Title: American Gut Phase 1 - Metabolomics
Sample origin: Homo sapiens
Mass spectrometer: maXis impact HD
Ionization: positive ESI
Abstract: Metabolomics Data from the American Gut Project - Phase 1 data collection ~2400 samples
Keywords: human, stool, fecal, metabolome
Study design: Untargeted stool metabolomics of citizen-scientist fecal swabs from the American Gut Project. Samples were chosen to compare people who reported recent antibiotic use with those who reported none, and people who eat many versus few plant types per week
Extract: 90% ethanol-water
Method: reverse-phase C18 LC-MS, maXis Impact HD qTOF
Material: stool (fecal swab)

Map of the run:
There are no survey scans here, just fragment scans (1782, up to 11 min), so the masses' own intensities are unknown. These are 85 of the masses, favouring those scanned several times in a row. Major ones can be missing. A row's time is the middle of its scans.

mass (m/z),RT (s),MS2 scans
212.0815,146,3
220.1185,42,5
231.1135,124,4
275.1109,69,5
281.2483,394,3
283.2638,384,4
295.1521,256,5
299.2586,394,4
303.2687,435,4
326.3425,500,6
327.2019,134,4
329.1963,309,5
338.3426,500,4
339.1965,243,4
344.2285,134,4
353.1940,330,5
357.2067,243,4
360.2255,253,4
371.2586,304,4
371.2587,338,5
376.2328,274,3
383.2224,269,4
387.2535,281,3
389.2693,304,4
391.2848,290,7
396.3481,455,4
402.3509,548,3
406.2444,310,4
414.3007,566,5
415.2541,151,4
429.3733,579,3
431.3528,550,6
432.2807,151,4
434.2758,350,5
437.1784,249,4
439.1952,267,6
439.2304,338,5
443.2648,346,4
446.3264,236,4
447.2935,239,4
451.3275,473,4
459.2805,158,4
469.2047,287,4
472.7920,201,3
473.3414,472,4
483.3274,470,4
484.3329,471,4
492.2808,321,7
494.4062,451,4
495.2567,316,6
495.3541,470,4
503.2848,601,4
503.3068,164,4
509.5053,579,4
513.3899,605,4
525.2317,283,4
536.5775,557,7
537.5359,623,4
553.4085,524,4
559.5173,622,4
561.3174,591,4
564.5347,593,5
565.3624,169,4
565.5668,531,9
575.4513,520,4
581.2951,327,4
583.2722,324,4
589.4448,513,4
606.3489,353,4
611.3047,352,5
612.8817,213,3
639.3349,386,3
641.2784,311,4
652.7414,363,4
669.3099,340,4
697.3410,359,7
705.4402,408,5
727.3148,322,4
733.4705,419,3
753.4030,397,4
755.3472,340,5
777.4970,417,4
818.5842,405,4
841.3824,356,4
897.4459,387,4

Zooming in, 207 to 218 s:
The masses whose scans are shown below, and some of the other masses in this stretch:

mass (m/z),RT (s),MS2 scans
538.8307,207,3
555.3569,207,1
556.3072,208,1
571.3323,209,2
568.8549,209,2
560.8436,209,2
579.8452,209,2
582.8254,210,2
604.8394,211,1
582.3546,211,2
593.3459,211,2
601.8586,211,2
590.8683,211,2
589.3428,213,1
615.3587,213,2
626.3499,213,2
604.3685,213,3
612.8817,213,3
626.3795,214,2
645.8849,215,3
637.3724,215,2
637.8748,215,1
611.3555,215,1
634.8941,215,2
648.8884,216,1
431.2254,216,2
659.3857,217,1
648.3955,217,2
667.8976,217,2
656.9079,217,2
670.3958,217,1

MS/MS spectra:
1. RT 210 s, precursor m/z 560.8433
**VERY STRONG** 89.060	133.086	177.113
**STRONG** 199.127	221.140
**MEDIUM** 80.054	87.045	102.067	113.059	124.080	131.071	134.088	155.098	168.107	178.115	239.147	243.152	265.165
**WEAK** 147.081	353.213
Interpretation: Low-mass fragments fit 131.071 C6H11O3+, 89.060 C4H9O2+.

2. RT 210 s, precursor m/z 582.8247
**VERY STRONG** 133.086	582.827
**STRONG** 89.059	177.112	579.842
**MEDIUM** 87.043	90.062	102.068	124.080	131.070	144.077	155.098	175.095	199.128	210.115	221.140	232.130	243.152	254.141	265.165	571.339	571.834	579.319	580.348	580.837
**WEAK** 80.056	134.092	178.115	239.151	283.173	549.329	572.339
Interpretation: Low-mass fragments fit 131.070 C6H11O3+, 89.059 C4H9O2+.

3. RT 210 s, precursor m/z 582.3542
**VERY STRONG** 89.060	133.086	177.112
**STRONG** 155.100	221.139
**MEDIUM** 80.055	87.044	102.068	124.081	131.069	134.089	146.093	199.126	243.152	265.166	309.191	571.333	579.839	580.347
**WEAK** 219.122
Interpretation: Low-mass fragments fit 89.060 C4H9O2+, 87.044 C4H7O2+.

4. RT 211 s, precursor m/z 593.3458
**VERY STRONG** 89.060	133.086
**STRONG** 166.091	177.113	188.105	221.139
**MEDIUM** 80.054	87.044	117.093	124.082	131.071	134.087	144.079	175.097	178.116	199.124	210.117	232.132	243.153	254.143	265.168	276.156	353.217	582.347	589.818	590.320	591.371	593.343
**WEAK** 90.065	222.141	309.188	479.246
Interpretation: Low-mass fragments fit 89.060 C4H9O2+, 87.044 C4H7O2+.

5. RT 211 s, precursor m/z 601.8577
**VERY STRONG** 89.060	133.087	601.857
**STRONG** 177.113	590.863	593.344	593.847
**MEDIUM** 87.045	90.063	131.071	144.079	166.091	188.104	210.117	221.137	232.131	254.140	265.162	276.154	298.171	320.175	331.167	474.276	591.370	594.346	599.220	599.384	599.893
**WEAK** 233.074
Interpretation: Low-mass fragments fit 131.071 C6H11O3+, 89.060 C4H9O2+, 87.045 C4H7O2+.

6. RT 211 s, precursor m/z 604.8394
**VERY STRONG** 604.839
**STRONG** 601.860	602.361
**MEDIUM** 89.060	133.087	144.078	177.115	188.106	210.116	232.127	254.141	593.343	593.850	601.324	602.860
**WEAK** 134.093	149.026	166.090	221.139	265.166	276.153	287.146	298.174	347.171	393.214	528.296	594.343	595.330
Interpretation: Low-mass fragments fit 89.060 C4H9O2+.

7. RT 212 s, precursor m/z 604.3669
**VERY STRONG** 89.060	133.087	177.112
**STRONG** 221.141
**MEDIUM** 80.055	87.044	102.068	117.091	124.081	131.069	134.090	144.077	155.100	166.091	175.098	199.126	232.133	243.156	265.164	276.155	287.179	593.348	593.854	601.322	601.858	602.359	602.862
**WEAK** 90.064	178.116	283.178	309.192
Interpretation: Best ion formula, uncertain: C30H54NO11+. This scan alone may not settle the call. Estimated probability 0.81.
Peaks:
- 87.044 C4H7O2+
- 89.060 C4H9O2+
- 117.091 C6H13O2+
- 131.069 C6H11O3+
- 177.112 C8H17O4+
- 221.141 C13H19NO2+•
- 232.133 C14H18NO2+
- 265.164 C12H25O6+
- 287.179 C22H23+
- 309.192 C14H29O7+

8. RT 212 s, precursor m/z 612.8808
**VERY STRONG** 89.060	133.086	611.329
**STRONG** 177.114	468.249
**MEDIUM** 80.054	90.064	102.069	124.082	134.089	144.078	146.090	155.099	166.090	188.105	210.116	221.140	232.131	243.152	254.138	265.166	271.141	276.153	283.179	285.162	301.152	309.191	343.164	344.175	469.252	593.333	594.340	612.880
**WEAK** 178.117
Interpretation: Low-mass fragments fit 89.060 C4H9O2+.

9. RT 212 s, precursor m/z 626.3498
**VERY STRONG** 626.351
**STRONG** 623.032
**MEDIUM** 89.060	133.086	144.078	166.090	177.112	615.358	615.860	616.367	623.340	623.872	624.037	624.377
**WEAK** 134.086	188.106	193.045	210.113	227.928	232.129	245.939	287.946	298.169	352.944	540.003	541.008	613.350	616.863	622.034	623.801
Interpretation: Best ion formula, uncertain: C30H53NNaO11+. Another ion of the same compound would help confirm this.

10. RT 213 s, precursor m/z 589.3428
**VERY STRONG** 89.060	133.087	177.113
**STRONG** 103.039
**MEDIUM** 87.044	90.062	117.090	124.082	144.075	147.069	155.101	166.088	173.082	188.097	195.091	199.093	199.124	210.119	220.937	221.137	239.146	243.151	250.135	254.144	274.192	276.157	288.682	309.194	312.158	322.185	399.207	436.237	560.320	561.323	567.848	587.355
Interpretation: Best ion formula, uncertain: C26H53O14+. This scan alone may not settle the call.

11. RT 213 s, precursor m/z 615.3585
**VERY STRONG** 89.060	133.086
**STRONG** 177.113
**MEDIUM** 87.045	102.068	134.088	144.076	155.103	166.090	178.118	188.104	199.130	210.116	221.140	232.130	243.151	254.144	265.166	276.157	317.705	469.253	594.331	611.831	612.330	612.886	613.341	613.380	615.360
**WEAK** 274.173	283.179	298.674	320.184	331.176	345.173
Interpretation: Best ion formula, uncertain: C28H55O14+. Another ion of the same compound would help confirm this. Estimated probability 0.75.
Peaks:
- 89.060 C4H9O2+
- 177.113 C8H17O4+
- 331.176 C16H27O7+
- 345.173 C13H29O10+
- 615.360 precursor

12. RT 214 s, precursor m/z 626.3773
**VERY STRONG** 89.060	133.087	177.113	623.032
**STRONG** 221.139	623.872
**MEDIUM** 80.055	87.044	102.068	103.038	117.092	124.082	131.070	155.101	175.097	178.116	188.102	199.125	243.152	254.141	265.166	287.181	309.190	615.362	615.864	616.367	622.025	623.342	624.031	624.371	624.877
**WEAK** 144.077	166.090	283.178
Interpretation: Low-mass fragments fit 117.092 C6H13O2+, 103.038 C4H7O3+, 89.060 C4H9O2+, 87.044 C4H7O2+.

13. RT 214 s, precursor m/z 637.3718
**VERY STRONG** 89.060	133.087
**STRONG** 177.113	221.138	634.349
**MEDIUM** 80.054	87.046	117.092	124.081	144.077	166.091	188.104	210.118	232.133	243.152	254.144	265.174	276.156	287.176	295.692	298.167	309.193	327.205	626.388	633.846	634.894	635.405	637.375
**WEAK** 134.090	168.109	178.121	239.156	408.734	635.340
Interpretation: Best ion formula, uncertain: C36H54NaO8+. This scan alone may not settle the call. Estimated probability 0.67.

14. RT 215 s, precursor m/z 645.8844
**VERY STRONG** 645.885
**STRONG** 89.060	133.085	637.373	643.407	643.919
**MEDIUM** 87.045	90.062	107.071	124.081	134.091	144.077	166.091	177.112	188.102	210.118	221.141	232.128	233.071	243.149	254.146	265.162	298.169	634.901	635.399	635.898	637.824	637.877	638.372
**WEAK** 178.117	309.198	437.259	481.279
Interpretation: Low-mass fragments fit 107.071 C4H11O3+, 89.060 C4H9O2+.

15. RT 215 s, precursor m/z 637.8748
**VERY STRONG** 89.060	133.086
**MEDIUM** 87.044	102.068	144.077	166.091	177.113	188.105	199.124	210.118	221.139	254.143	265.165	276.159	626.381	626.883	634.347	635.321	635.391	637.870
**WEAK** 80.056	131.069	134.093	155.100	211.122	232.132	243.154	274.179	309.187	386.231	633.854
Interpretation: Low-mass fragments fit 89.060 C4H9O2+, 87.044 C4H7O2+.

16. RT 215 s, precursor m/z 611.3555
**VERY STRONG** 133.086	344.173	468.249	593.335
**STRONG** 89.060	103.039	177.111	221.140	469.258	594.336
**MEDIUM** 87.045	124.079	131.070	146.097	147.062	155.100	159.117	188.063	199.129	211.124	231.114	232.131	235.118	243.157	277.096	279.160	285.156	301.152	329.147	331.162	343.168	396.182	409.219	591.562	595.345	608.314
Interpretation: Low-mass fragments fit 159.117 C12H15+, 146.097 C10H12N+, 131.070 C6H11O3+, 103.039 C4H7O3+, 89.060 C4H9O2+, 87.045 C4H7O2+.

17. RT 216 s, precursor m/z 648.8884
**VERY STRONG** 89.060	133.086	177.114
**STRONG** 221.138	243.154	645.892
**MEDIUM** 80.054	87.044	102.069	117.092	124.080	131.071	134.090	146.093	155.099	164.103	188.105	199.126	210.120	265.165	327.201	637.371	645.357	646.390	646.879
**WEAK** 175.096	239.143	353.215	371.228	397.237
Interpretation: Low-mass fragments fit 131.071 C6H11O3+, 89.060 C4H9O2+, 87.044 C4H7O2+.

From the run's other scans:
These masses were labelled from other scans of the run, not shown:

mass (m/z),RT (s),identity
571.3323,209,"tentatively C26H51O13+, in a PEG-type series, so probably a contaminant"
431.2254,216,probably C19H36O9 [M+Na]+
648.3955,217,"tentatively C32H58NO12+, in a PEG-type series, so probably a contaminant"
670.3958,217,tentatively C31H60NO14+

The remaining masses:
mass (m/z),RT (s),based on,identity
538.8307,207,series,"probably a PEG-type polymer or detergent, in a series with steps of C2H4O"
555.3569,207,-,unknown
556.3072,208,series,"probably a PEG-type polymer or detergent, in a series with steps of C2H4O"
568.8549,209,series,"probably a PEG-type polymer or detergent, in a series with steps of C2H4O"
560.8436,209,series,"probably a PEG-type polymer or detergent, in a series with steps of C2H4O"
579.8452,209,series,"probably a PEG-type polymer or detergent, in a series with steps of C2H4O"
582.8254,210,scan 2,unknown
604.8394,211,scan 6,unknown
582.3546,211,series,"probably a PEG-type polymer or detergent, in a series with steps of C2H4O"
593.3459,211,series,"probably a PEG-type polymer or detergent, in a series with steps of C2H4O"
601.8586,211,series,"probably a PEG-type polymer or detergent, in a series with steps of C2H4O"
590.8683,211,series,"probably a PEG-type polymer or detergent, in a series with steps of C2H4O"
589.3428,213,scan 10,tentatively C26H53O14+
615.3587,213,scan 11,"tentatively C28H55O14+, in a PEG-type series, so probably a contaminant"
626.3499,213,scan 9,tentatively C30H53NNaO11+
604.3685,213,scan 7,"tentatively C30H54NO11+, in a PEG-type series, so probably a contaminant"
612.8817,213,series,"probably a PEG-type polymer or detergent, in a series with steps of C2H4O"
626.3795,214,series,"probably a PEG-type polymer or detergent, in a series with steps of C2H4O"
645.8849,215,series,"probably a PEG-type polymer or detergent, in a series with steps of C2H4O"
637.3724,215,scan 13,"tentatively C36H54NaO8+, in a PEG-type series, so probably a contaminant"
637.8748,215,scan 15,unknown
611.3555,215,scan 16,unknown
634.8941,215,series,"probably a PEG-type polymer or detergent, in a series with steps of C2H4O"
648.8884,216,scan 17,unknown
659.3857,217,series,"probably a PEG-type polymer or detergent, in a series with steps of C2H4O"
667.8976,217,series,"probably a PEG-type polymer or detergent, in a series with steps of C2H4O"
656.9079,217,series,"probably a PEG-type polymer or detergent, in a series with steps of C2H4O"